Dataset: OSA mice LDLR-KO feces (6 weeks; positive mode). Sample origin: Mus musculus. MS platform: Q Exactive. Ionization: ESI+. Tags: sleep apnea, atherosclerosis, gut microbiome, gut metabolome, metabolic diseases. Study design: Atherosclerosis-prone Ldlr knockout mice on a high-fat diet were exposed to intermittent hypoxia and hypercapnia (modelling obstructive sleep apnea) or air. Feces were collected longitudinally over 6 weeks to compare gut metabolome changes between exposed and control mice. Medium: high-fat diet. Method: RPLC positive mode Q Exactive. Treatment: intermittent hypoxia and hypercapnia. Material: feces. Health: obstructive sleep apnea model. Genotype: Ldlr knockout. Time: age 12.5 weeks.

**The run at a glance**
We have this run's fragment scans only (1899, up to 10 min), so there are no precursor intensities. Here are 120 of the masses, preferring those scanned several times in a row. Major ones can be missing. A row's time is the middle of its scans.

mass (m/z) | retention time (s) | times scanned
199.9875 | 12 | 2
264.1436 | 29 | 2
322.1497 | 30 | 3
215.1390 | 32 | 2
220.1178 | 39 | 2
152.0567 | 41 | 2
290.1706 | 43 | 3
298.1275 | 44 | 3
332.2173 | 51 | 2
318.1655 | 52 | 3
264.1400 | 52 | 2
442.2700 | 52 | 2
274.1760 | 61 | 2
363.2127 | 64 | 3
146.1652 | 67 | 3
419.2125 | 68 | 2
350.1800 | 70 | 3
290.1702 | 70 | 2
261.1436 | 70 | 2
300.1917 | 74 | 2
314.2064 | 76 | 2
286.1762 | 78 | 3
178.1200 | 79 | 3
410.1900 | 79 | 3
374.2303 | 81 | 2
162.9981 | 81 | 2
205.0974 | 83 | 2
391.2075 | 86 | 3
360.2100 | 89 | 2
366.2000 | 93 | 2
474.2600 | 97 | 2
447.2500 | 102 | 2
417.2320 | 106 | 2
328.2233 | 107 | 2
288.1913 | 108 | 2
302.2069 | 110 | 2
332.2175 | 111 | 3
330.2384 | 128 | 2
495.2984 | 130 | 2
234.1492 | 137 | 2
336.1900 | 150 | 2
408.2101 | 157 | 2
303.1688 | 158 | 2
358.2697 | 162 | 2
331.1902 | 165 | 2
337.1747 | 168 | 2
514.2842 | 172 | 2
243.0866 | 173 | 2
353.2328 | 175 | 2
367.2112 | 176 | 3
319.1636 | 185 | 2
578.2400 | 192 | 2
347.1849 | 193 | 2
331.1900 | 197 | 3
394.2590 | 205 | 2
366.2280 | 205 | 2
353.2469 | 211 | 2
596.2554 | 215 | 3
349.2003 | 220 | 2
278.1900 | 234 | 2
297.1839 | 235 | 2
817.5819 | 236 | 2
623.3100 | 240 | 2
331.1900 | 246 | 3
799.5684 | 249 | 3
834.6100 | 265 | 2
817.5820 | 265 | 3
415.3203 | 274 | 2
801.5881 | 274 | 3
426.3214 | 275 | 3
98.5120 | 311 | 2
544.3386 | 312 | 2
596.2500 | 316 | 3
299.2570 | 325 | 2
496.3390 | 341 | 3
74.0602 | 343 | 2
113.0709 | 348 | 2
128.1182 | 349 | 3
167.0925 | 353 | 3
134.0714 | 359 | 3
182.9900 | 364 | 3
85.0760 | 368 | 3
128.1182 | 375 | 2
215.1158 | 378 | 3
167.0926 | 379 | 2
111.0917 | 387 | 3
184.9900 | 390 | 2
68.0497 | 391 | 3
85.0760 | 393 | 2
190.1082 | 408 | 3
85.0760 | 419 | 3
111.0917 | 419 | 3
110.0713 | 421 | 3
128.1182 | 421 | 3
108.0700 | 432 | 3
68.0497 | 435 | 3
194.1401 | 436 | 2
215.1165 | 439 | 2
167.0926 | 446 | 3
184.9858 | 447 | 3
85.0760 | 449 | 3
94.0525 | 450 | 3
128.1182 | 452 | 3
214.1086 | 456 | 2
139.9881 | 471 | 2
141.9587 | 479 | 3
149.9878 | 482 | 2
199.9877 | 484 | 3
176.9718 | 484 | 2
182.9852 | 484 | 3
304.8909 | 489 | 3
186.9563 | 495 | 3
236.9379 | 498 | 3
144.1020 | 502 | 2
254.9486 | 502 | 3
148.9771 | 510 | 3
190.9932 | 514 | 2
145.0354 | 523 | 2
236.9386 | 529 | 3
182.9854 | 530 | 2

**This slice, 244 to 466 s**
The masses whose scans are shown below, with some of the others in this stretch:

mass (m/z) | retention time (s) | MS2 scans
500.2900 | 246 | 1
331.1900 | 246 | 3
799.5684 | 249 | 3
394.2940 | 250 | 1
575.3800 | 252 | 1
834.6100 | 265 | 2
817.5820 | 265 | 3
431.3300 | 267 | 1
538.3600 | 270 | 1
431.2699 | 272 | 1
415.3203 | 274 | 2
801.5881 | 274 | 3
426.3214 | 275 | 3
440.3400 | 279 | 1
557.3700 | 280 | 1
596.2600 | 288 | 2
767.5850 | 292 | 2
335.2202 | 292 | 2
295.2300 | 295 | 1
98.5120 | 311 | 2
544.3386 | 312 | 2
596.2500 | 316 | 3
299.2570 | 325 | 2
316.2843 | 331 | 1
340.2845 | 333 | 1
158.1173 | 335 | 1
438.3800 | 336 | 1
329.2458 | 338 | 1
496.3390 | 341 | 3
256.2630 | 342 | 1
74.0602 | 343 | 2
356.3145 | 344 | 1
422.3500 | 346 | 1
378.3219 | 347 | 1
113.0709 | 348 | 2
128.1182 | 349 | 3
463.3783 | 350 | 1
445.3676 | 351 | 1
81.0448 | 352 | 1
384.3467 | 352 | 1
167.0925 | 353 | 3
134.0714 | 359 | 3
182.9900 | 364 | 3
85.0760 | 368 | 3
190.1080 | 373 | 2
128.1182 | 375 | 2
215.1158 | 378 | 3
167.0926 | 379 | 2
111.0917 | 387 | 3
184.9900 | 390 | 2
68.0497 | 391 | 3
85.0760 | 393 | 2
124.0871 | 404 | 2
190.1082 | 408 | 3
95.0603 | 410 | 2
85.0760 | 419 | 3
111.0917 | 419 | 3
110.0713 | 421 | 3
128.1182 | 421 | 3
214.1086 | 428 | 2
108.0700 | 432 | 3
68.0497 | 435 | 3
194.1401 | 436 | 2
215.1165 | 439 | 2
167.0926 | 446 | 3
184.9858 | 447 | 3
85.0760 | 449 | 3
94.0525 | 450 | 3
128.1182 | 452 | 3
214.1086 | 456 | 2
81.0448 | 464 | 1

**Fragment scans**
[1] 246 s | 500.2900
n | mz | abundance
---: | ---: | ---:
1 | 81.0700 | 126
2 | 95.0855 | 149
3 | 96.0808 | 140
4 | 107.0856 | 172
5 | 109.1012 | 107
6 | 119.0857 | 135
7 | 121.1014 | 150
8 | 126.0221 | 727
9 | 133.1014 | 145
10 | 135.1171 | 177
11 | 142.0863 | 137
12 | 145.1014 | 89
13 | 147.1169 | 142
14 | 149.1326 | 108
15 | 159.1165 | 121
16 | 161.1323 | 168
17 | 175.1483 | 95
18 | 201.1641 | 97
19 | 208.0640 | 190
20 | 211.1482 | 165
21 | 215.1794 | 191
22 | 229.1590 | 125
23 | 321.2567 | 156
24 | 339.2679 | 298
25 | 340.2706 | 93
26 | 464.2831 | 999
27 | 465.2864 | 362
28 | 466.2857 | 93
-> By mass alone: 161.1323 C12H17+, 159.1165 C12H15+, 149.1326 C11H17+, 147.1169 C11H15+, 145.1014 C11H13+, 135.1171 C10H15+, 133.1014 C10H13+, 121.1014 C9H13+, 119.0857 C9H11+, 109.1012 C8H13+, 107.0856 C8H11+, 96.0808 C6H10N+, 95.0855 C7H11+, 81.0700 C6H9+. Formula: undetermined. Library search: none.

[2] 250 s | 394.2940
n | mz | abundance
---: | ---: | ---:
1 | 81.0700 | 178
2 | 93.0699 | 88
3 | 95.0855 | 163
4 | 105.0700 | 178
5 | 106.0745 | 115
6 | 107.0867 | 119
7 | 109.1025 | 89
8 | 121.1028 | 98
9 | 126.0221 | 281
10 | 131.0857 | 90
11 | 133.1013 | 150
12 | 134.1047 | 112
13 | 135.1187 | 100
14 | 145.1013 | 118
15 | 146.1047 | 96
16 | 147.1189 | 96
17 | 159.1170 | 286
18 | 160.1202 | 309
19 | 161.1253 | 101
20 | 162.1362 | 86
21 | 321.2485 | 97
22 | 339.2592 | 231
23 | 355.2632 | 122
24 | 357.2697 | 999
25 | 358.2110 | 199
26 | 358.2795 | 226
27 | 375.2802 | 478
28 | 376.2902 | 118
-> By mass alone: 159.1170 C12H15+, 145.1013 C11H13+, 133.1013 C10H13+, 131.0857 C10H11+, 107.0867 C8H11+, 105.0700 C8H9+, 95.0855 C7H11+, 93.0699 C7H9+, 81.0700 C6H9+. Formula: undetermined. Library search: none.

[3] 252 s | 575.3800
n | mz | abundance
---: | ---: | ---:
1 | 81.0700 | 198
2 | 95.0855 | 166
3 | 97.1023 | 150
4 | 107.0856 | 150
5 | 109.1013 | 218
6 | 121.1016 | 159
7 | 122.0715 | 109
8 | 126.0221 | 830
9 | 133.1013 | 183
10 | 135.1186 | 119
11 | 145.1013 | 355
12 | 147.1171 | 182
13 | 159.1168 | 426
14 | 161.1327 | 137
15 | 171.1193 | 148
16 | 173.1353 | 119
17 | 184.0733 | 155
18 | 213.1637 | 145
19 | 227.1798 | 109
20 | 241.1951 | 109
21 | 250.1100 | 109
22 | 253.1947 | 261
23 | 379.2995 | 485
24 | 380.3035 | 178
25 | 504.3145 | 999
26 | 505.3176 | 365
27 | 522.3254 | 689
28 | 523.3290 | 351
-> By mass alone: 161.1327 C12H17+, 159.1168 C12H15+, 147.1171 C11H15+, 145.1013 C11H13+, 133.1013 C10H13+, 121.1016 C9H13+, 109.1013 C8H13+, 107.0856 C8H11+, 97.1023 C7H13+, 95.0855 C7H11+, 81.0700 C6H9+. Formula: undetermined. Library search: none. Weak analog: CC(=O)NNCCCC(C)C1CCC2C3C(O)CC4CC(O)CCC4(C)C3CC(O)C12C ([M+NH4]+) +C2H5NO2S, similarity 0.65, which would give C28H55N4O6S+.

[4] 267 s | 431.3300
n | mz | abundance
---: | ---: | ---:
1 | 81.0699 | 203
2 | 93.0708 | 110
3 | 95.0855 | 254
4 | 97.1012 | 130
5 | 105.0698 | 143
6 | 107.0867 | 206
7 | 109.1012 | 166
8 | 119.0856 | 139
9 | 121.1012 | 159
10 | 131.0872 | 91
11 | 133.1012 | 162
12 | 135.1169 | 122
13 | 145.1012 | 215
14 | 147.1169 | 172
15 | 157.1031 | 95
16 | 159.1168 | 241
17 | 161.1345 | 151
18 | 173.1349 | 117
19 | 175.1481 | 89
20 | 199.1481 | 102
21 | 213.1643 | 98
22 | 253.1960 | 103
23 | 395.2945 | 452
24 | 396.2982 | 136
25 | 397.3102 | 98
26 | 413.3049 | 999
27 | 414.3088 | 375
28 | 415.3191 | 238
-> By mass alone: 159.1168 C12H15+, 147.1169 C11H15+, 145.1012 C11H13+, 135.1169 C10H15+, 133.1012 C10H13+, 121.1012 C9H13+, 119.0856 C9H11+, 109.1012 C8H13+, 107.0867 C8H11+, 105.0698 C8H9+, 97.1012 C7H13+, 95.0855 C7H11+, 93.0708 C7H9+, 81.0699 C6H9+. Formula: undetermined. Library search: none.

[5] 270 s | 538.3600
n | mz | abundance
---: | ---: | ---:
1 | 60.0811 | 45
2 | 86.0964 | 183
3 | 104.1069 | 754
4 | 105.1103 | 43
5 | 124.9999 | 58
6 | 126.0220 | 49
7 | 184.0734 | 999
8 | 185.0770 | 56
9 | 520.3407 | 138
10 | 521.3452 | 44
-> By mass alone: 104.1069 C5H14NO+, 86.0964 C5H12N+. Often a marker: 104.1069 (choline); isomers are possible. Formula: undetermined. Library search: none.

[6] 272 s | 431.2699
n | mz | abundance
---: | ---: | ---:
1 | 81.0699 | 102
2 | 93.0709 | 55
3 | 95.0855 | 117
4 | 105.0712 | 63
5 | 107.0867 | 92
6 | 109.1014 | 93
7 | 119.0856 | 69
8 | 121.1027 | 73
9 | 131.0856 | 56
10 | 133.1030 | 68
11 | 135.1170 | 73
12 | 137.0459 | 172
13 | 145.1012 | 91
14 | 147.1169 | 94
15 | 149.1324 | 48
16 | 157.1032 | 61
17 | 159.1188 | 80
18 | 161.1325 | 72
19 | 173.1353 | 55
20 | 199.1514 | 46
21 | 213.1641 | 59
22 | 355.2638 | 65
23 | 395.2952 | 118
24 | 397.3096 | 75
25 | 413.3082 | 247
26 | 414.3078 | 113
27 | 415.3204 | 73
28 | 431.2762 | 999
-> Mass differences fit HCl to 395.2952. By mass alone: 161.1325 C12H17+, 149.1324 C11H17+, 147.1169 C11H15+, 145.1012 C11H13+, 135.1170 C10H15+, 131.0856 C10H11+, 119.0856 C9H11+, 109.1014 C8H13+, 107.0867 C8H11+, 95.0855 C7H11+, 93.0709 C7H9+, 81.0699 C6H9+. Formula: undetermined. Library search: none.

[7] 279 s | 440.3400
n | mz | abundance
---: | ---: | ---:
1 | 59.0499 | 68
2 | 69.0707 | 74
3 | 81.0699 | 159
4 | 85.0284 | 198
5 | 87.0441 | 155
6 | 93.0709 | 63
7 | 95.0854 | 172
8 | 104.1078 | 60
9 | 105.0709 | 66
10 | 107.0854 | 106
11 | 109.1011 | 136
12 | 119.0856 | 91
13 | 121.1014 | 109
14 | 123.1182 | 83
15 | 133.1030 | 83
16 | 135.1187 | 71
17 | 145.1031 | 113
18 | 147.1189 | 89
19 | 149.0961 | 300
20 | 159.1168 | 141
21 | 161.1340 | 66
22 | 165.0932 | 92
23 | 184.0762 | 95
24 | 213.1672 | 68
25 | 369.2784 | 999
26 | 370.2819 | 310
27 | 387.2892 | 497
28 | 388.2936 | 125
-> Ion C25H46NO5+, likely [M+NH4]+ of C25H42O5; structure open.
Fragment ions: 387.2892: C25H39O3+ (2 H2O + NH3 lost) | 369.2784: C25H37O2+ | 184.0762: C12H10NO+ | 159.1168: C12H15+ | 149.0961: C10H13O+ | 121.1014: C9H13+ | 119.0856: C9H11+ | 109.1011: C8H13+ | 107.0854: C8H11+ | 105.0709: C8H9+ | 95.0854: C7H11+ | 93.0709: C7H9+ | 87.0441: C4H7O2+ | 85.0284: C4H5O2+ | 81.0699: C6H9+ | 69.0707: C5H9+ | 59.0499: C3H7O+
Possible structures for C25H42O5 [M+NH4]+ (probability): CC(CC(C)C1CCC2C3C(O)CC4CC(O)CCC4(C)C3CC(O)C12C)C(=O)O (0.06) | CCC1C(O)C2C3CCC(C(C)CC(=O)O)C3(C)CC(O)C2C2(C)CCC(O)CC12 (0.04) | 7-Methyl-cholic acid, CC(CCC(=O)O)C1CCC2C3C(CC(O)C12C)C1(C)CCC(O)CC1CC3(C)O (0.03) | something else (0.87)

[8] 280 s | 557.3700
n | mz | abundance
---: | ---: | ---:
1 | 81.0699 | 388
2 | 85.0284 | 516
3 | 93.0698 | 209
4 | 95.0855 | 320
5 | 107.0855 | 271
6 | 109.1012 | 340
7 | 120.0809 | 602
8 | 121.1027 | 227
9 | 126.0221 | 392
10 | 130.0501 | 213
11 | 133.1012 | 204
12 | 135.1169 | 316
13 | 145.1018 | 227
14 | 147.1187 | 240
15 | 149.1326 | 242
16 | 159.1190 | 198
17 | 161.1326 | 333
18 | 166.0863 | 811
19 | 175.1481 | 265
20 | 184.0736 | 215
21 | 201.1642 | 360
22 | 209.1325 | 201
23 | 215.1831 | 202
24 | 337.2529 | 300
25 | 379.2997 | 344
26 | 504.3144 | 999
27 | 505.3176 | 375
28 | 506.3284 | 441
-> By mass alone: 161.1326 C12H17+, 149.1326 C11H17+, 145.1018 C11H13+, 135.1169 C10H15+, 133.1012 C10H13+, 130.0501 C5H8NO3+, 120.0809 C8H10N+, 109.1012 C8H13+, 107.0855 C8H11+, 95.0855 C7H11+, 93.0698 C7H9+, 85.0284 C4H5O2+, 81.0699 C6H9+. Often a marker: 120.0809 (phenylalanine immonium); isomers are possible. Formula: undetermined. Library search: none.

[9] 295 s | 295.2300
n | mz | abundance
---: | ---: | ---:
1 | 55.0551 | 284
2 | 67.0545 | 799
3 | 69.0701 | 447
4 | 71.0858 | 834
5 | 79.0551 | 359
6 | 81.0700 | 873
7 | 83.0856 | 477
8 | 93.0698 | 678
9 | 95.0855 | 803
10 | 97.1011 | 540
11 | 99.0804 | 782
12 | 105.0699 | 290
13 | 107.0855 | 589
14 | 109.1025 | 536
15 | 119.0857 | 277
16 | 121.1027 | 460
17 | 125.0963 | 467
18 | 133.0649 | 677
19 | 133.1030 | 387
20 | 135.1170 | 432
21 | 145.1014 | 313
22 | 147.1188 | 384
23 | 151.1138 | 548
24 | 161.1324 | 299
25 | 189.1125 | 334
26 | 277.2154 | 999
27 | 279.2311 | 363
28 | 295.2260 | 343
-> By mass alone: 95.0855 C7H11+, 93.0698 C7H9+, 83.0856 C6H11+, 81.0700 C6H9+, 79.0551 C6H7+, 71.0858 C5H11+, 69.0701 C5H9+, 67.0545 C5H7+, 55.0551 C4H7+. Formula: undetermined. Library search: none.

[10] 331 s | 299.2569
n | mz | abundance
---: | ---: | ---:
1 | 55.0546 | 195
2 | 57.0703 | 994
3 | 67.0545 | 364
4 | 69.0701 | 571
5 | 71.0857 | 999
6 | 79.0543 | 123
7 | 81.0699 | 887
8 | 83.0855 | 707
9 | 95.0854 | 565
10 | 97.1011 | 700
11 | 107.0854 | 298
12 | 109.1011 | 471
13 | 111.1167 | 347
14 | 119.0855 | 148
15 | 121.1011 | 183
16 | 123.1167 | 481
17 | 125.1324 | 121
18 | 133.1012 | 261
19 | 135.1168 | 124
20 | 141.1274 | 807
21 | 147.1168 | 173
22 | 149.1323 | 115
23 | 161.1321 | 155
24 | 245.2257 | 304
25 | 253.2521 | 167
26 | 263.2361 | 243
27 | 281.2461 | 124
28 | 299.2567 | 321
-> Ion formula C18H35O3+; adduct and structure open.
Fragment ions: 299.2567: C18H35O3+ (precursor) | 281.2461: C18H33O2+ (H2O lost) | 263.2361: C18H31O+ (2 H2O lost) | 253.2521: C17H33O+ (CH2O2 lost) | 245.2257: C18H29+ (3 H2O lost) | 161.1321: C12H17+ | 149.1323: C11H17+ | 147.1168: C11H15+ | 141.1274: C9H17O+ | 135.1168: C10H15+ | 133.1012: C10H13+ | 125.1324: C9H17+ | 123.1167: C9H15+ | 121.1011: C9H13+ | 119.0855: C9H11+ | 111.1167: C8H15+ | 109.1011: C8H13+ | 107.0854: C8H11+ | 97.1011: C7H13+ | 95.0854: C7H11+ | 83.0855: C6H11+ | 81.0699: C6H9+ | 79.0543: C6H7+ | 71.0857: C5H11+ | 69.0701: C5H9+ | 67.0545: C5H7+ | 57.0703: C4H9+ | 55.0546: C4H7+

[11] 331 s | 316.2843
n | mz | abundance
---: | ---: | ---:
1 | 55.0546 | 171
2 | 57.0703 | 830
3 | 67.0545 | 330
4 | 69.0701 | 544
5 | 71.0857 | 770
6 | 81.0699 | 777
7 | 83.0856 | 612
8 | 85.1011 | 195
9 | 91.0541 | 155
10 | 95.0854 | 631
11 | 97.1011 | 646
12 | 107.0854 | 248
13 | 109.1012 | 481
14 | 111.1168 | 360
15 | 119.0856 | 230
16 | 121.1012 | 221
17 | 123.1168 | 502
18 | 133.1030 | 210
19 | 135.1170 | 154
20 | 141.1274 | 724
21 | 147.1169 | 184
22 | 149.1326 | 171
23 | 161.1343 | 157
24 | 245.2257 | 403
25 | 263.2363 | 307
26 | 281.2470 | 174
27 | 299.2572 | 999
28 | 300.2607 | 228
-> Ion formula C18H38NO3+; adduct and structure open.
Fragment ions: 299.2572: C18H35O3+ (NH3 lost) | 281.2470: C18H33O2+ (H2O + NH3 lost) | 263.2363: C18H31O+ (2 H2O + NH3 lost) | 245.2257: C18H29+ | 149.1326: C11H17+ | 147.1169: C11H15+ | 141.1274: C9H17O+ | 135.1170: C10H15+ | 123.1168: C9H15+ | 121.1012: C9H13+ | 119.0856: C9H11+ | 111.1168: C8H15+ | 109.1012: C8H13+ | 107.0854: C8H11+ | 97.1011: C7H13+ | 95.0854: C7H11+ | 91.0541: C7H7+ | 85.1011: C6H13+ | 83.0856: C6H11+ | 81.0699: C6H9+ | 71.0857: C5H11+ | 69.0701: C5H9+ | 67.0545: C5H7+ | 57.0703: C4H9+ | 55.0546: C4H7+

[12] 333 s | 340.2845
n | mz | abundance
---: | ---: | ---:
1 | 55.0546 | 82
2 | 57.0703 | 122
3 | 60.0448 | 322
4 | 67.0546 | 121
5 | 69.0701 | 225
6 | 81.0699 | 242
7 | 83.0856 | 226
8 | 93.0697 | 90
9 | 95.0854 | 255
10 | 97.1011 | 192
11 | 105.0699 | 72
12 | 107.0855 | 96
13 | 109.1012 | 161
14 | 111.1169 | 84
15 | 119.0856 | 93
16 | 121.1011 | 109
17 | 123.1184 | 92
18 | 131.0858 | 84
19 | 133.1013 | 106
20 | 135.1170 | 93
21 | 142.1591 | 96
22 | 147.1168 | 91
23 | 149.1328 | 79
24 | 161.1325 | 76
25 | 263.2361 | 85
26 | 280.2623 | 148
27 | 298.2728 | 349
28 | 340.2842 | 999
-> Ion formula C20H38NO3+; adduct and structure open.
Fragment ions: 340.2842: C20H38NO3+ (precursor) | 298.2728: C18H36NO2+ (C2H2O lost) | 280.2623: C18H34NO+ (C2H4O2 lost) | 263.2361: C18H31O+ (C2H7NO2 lost) | 161.1325: C12H17+ | 149.1328: C11H17+ | 147.1168: C11H15+ | 142.1591: C9H20N+ | 135.1170: C10H15+ | 133.1013: C10H13+ | 131.0858: C10H11+ | 121.1011: C9H13+ | 119.0856: C9H11+ | 111.1169: C8H15+ | 109.1012: C8H13+ | 107.0855: C8H11+ | 105.0699: C8H9+ | 97.1011: C7H13+ | 95.0854: C7H11+ | 93.0697: C7H9+ | 83.0856: C6H11+ | 81.0699: C6H9+ | 69.0701: C5H9+ | 67.0546: C5H7+ | 60.0448: C2H6NO+ | 57.0703: C4H9+ | 55.0546: C4H7+

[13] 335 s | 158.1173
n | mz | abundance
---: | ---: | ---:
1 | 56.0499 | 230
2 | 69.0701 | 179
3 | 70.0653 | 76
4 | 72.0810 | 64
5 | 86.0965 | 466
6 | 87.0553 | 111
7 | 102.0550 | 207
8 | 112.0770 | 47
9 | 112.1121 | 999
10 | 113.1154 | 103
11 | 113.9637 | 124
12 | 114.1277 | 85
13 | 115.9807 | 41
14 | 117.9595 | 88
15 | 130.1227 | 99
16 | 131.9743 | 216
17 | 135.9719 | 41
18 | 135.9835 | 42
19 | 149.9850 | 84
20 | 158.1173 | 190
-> Ion formula C8H16NO2+; adduct and structure open.
Fragment ions: 158.1173: C8H16NO2+ (precursor) | 130.1227: C7H16NO+ (CO lost) | 114.1277: C7H16N+ (CO2 lost) | 112.1121: C7H14N+ (CH2O2 lost) | 102.0550: C4H8NO2+ (C4H8 lost) | 86.0965: C5H12N+ (C3H4O2 lost) | 72.0810: C4H10N+ (C4H6O2 lost) | 70.0653: C4H8N+ (C4H8O2 lost) | 69.0701: C5H9+ (C3H7NO2 lost) | 56.0499: C3H6N+

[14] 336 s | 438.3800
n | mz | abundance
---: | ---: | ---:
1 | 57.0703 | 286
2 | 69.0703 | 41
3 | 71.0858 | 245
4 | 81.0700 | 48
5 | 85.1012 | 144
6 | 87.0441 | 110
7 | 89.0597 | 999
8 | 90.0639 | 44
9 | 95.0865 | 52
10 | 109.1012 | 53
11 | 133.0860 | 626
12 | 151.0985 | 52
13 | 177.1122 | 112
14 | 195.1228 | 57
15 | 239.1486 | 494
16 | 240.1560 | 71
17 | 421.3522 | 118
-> Ion C23H52NO6+, likely [M+NH4]+ of C23H48O6; structure open.
Fragment ions: 421.3522: C23H49O6+ (NH3 lost) | 239.1486: C10H23O6+ | 195.1228: C8H19O5+ | 109.1012: C8H13+ | 95.0865: C7H11+ | 87.0441: C4H7O2+ | 85.1012: C6H13+ | 81.0700: C6H9+ | 71.0858: C5H11+ | 69.0703: C5H9+ | 57.0703: C4H9+
Possible structures for C23H48O6 [M+NH4]+ (probability): 2-[2-[2-[2-(2-tridecoxyethoxy)ethoxy]ethoxy]ethoxy]ethanol, CCCCCCCCCCCCCOCCOCCOCCOCCOCCO (0.49) | something else (0.51)

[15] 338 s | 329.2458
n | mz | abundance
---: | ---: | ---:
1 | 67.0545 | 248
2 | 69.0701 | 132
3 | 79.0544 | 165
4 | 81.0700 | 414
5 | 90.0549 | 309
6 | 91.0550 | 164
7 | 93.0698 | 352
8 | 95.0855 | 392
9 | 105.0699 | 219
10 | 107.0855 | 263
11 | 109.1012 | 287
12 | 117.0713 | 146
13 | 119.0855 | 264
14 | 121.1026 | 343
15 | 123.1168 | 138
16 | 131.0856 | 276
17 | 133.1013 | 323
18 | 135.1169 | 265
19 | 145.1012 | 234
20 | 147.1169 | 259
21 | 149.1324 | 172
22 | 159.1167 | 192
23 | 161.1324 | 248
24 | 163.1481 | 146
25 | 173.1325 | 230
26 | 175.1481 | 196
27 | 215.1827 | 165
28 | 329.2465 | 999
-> Ion formula C22H33O2+; adduct and structure open.
Fragment ions: 329.2465: C22H33O2+ (precursor) | 175.1481: C13H19+ | 173.1325: C13H17+ | 163.1481: C12H19+ | 161.1324: C12H17+ | 159.1167: C12H15+ | 149.1324: C11H17+ | 147.1169: C11H15+ | 145.1012: C11H13+ | 135.1169: C10H15+ | 133.1013: C10H13+ | 131.0856: C10H11+ | 123.1168: C9H15+ | 119.0855: C9H11+ | 109.1012: C8H13+ | 107.0855: C8H11+ | 105.0699: C8H9+ | 95.0855: C7H11+ | 93.0698: C7H9+ | 91.0550: C7H7+ | 81.0700: C6H9+ | 79.0544: C6H7+ | 69.0701: C5H9+ | 67.0545: C5H7+

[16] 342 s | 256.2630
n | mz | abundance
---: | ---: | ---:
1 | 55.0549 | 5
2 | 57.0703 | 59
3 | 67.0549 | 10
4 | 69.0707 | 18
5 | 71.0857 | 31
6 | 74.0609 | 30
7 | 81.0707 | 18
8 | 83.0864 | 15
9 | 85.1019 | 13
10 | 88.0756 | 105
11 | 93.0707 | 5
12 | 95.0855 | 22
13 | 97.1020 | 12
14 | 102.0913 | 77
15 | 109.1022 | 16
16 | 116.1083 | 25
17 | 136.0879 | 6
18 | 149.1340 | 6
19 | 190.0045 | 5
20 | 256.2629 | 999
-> Level 2: Palmitamide | C16H33NO | [M+H]+ | CCCCCCCCCCCCCCCC(N)=O Chain isomers are possible.
Fragment ions: 256.2629: C16H34NO+ (precursor) | 116.1083: C6H14NO+ | 102.0913: C5H12NO+ | 97.1020: C7H13+ | 95.0855: C7H11+ | 88.0756: C4H10NO+ | 85.1019: C6H13+ | 83.0864: C6H11+ | 81.0707: C6H9+ | 74.0609: C3H8NO+ | 71.0857: C5H11+ | 69.0707: C5H9+ | 67.0549: C5H7+ | 57.0703: C4H9+ | 55.0549: C4H7+

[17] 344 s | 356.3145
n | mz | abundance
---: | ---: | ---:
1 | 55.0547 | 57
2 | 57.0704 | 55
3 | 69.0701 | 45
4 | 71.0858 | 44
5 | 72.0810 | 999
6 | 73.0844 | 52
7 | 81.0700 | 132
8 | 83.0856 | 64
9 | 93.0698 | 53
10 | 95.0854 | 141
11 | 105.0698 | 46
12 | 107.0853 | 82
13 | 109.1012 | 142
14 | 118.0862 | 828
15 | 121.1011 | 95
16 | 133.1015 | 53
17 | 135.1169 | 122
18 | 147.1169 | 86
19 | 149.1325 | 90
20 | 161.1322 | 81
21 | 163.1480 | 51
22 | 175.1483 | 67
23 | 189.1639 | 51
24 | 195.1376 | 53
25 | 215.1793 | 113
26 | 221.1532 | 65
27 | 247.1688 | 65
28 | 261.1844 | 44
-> Ion C21H42NO3+, likely [M+H]+ of C21H41NO3; structure open. Likely class: Carboxylic acids and derivatives.
Fragment ions: 195.1376: C12H19O2+ | 189.1639: C14H21+ | 175.1483: C13H19+ | 163.1480: C12H19+ | 161.1322: C12H17+ | 149.1325: C11H17+ | 147.1169: C11H15+ | 135.1169: C10H15+ | 133.1015: C10H13+ | 121.1011: C9H13+ | 118.0862: C5H12NO2+ | 109.1012: C8H13+ | 107.0853: C8H11+ | 105.0698: C8H9+ | 95.0854: C7H11+ | 93.0698: C7H9+ | 83.0856: C6H11+ | 81.0700: C6H9+ | 72.0810: C4H10N+ | 71.0858: C5H11+ | 69.0701: C5H9+ | 57.0704: C4H9+ | 55.0547: C4H7+
Possible structures for C21H41NO3 [M+H]+ (probability): N-Palmitoyl valine, CCCCCCCCCCCCCCCC(=O)NC(C(=O)O)C(C)C (0.20) | 2-(hexadecanoylamino)pentanoic acid, CCCCCCCCCCCCCCCC(=O)NC(CCC)C(=O)O (0.03) | something else (0.77)

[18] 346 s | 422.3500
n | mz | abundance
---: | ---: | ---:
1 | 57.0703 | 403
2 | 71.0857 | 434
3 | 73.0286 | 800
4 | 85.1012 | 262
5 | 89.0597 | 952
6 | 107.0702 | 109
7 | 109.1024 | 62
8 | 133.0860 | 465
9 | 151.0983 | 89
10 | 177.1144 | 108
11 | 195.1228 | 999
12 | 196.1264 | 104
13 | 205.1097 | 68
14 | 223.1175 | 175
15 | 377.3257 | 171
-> Ion C22H48NO6+, likely [M+NH4]+ of C22H44O6; structure open. Likely class: Carboxylic acids and derivatives.
Fragment ions: 377.3257: C21H45O5+ (CH3NO lost) | 223.1175: C9H19O6+ | 195.1228: C8H19O5+ | 109.1024: C8H13+ | 107.0702: C4H11O3+ | 85.1012: C6H13+ | 73.0286: C3H5O2+ | 71.0857: C5H11+ | 57.0703: C4H9+
Possible structures for C22H44O6 [M+NH4]+ (probability): CCCCCCCCCCCCCOCCOCCOCCOCCOC=O (in silico) (0.20) | something else (0.80)

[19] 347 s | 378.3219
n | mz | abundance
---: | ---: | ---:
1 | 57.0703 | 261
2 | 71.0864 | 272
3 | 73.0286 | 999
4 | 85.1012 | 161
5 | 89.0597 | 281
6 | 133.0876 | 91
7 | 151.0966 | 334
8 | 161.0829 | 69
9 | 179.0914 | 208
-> Ion C20H44NO5+, likely [M+NH4]+ of C20H40O5; structure open.
Fragment ions: 179.0914: C7H15O5+ | 151.0966: C6H15O4+ | 85.1012: C6H13+ | 73.0286: C3H5O2+ | 71.0864: C5H11+ | 57.0703: C4H9+
Possible structures for C20H40O5 [M+NH4]+ (probability): CCCCCCCCCCCCCOCCOCCOCCOC=O (in silico) (0.17) | something else (0.83)

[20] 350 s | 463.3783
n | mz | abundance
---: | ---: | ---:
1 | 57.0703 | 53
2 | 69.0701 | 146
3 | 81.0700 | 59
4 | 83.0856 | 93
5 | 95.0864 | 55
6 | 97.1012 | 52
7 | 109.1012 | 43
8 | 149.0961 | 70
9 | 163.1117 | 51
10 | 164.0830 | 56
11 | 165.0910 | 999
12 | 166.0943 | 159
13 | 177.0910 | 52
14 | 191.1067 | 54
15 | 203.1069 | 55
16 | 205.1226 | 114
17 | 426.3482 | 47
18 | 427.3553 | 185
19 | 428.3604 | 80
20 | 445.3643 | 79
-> Tentatively Cc1c(C)c2c(c(C)c1O)CCC(C)(CCCC(C)CCCC(C)(O)CCCC(C)(C)O)O2 or a related isomer (C29H50O4, [M+H]+). Likely class: Prenol lipids.
Fragment ions: 445.3643: C29H49O3+ (H2O lost) | 427.3553: C29H47O2+ (2 H2O lost) | 205.1226: C13H17O2+ | 203.1069: C13H15O2+ | 191.1067: C12H15O2+ | 177.0910: C11H13O2+ | 165.0910: C10H13O2+ | 163.1117: C11H15O+ | 149.0961: C10H13O+ | 109.1012: C8H13+ | 97.1012: C7H13+ | 95.0864: C7H11+ | 83.0856: C6H11+ | 81.0700: C6H9+ | 69.0701: C5H9+ | 57.0703: C4H9+
Possible structures for C29H50O4 [M+H]+ (probability): Cc1c(C)c2c(c(C)c1O)CCC(C)(CCCC(C)CCCC(C)(O)CCCC(C)(C)O)O2 (0.15) | Cc1c(C)c2c(c(C)c1O)CCC(C)(CCCC(C)CC(O)CC(C)CCCC(C)(C)O)O2 (0.05) | something else (0.80)

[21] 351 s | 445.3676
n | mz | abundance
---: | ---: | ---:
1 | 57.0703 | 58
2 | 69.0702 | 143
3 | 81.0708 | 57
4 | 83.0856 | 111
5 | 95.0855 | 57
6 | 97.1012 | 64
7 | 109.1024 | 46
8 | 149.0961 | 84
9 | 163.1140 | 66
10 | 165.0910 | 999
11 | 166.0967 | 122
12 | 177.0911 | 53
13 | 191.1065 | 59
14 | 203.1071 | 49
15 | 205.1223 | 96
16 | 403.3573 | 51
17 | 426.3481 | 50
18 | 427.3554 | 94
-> Comes out with scan 20, and the two masses fit one molecule, C29H50O4, as [M+H]+ there and [M+H-H2O]+ here. The ion is then C29H49O3+.
Fragment ions: 427.3554: C29H47O2+ (H2O lost) | 403.3573: C27H47O2+ (C2H2O lost) | 205.1223: C13H17O2+ | 203.1071: C13H15O2+ | 191.1065: C12H15O2+ | 177.0911: C11H13O2+ | 165.0910: C10H13O2+ | 149.0961: C10H13O+ | 109.1024: C8H13+ | 97.1012: C7H13+ | 95.0855: C7H11+ | 83.0856: C6H11+ | 81.0708: C6H9+ | 69.0702: C5H9+ | 57.0703: C4H9+

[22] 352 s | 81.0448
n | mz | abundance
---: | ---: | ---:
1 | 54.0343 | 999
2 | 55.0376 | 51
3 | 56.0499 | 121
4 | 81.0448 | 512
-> Ion C4H5N2+, likely [M+H]+ of C4H4N2; structure open.
Fragment ions: 81.0448: C4H5N2+ (precursor) | 54.0343: C3H4N+ (HCN lost)

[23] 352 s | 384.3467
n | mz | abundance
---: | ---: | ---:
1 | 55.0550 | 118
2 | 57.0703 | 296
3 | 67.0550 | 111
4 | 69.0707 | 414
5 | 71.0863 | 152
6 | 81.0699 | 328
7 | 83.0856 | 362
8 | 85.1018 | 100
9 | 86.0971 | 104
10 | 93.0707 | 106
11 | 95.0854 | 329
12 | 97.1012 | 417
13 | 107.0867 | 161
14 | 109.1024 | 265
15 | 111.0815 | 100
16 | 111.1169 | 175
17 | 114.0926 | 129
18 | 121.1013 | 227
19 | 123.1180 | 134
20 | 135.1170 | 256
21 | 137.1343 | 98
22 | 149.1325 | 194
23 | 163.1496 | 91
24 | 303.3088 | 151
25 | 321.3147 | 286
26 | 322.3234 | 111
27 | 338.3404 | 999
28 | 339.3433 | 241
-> Ion C23H46NO3+, likely [M+H]+ of C23H45NO3; structure open.
Fragment ions: 338.3404: C22H44NO+ (CH2O2 lost) | 321.3147: C22H41O+ (CH5NO2 lost) | 149.1325: C11H17+ | 135.1170: C10H15+ | 123.1180: C9H15+ | 121.1013: C9H13+ | 111.1169: C8H15+ | 111.0815: C7H11O+ | 109.1024: C8H13+ | 107.0867: C8H11+ | 97.1012: C7H13+ | 95.0854: C7H11+ | 93.0707: C7H9+ | 86.0971: C5H12N+ | 85.1018: C6H13+ | 83.0856: C6H11+ | 81.0699: C6H9+ | 71.0863: C5H11+ | 69.0707: C5H9+ | 67.0550: C5H7+ | 57.0703: C4H9+ | 55.0550: C4H7+

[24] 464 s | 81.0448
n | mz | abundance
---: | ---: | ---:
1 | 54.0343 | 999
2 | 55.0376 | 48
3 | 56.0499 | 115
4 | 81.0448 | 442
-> Ion C4H5N2+, likely [M+H]+ of C4H4N2; structure open.
Fragment ions: 81.0448: C4H5N2+ (precursor) | 54.0343: C3H4N+ (HCN lost)
Possible structures for C4H4N2 [M+H]+ (probability): Pyrazine, c1cnccn1 (0.33) | Pyrimidine, c1cncnc1 (0.24) | Pyridazine, c1ccnnc1 (0.06) | something else (0.37)

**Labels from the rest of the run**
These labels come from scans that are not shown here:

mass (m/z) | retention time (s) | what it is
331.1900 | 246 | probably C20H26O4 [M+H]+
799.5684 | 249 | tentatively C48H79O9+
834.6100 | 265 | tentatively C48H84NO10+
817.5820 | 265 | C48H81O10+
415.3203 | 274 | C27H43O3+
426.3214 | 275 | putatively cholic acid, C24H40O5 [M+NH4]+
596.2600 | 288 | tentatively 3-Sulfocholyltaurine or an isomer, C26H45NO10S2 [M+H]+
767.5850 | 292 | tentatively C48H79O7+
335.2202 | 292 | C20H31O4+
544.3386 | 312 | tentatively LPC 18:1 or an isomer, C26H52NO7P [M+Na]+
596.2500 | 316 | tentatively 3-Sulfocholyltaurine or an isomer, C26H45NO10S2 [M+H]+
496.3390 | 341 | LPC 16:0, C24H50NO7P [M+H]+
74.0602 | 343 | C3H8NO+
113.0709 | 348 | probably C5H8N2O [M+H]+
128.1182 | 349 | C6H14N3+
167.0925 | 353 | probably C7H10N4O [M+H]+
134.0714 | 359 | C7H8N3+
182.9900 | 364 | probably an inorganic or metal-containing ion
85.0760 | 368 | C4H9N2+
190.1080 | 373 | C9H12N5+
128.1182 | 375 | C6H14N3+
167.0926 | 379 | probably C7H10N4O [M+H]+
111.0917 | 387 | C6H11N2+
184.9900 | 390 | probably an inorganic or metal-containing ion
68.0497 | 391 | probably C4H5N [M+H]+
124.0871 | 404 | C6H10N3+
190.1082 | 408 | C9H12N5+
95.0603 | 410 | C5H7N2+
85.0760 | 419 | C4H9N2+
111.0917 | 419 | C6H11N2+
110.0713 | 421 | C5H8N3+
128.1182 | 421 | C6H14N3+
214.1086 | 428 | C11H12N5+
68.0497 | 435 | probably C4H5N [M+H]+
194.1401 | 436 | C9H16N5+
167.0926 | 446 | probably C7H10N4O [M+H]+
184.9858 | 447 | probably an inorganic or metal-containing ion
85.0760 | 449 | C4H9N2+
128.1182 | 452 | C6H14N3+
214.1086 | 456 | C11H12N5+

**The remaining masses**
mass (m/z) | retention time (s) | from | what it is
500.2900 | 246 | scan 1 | unknown
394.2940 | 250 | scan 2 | unknown
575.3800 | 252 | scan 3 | unknown
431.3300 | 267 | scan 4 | unknown
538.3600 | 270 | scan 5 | unknown
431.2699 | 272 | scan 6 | unknown
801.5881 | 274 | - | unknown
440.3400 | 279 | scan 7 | probably C25H42O5 [M+NH4]+
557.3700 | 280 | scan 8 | unknown
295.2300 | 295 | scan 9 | unknown
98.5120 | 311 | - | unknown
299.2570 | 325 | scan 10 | C18H35O3+
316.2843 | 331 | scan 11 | C18H38NO3+
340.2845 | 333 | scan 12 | C20H38NO3+
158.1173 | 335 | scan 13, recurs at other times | C8H16NO2+ (perhaps background, or a peak's tail)
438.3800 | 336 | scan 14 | probably C23H48O6 [M+NH4]+
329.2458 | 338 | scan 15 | C22H33O2+
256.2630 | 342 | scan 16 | putatively Palmitamide or an isomer, C16H33NO [M+H]+, usually a lab contaminant
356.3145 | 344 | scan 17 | probably C21H41NO3 [M+H]+
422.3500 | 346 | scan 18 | probably C22H44O6 [M+NH4]+
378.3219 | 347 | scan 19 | probably C20H40O5 [M+NH4]+
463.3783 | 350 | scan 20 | tentatively Cc1c(C)c2c(c(C)c1O)CCC(C)(CCCC(C)CCCC(C)(O)CCCC(C)(C)O)O2 or an isomer, C29H50O4 [M+H]+
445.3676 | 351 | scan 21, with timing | probably [M+H-H2O]+ of the molecule that gives 463.3783 (C29H50O4)
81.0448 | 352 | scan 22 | probably C4H4N2 [M+H]+
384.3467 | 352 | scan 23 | probably C23H45NO3 [M+H]+
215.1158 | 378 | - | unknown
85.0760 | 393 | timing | probably [M+NH4]+ of the molecule that gives 68.0497 (C4H5N)
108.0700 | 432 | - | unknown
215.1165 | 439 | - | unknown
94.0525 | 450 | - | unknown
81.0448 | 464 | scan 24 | probably C4H4N2 [M+H]+

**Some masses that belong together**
- At 350 s, 2 masses probably come from one molecule, tentatively Cc1c(C)c2c(c(C)c1O)CCC(C)(CCCC(C)CCCC(C)(O)CCCC(C)(C)O)O2 or an isomer (C29H50O4): 463.3783 [M+H]+ and 445.3676 [M+H-H2O]+.
- At 391 s, 2 masses probably come from one molecule, C4H5N: 68.0497 [M+H]+ and 85.0760 [M+NH4]+.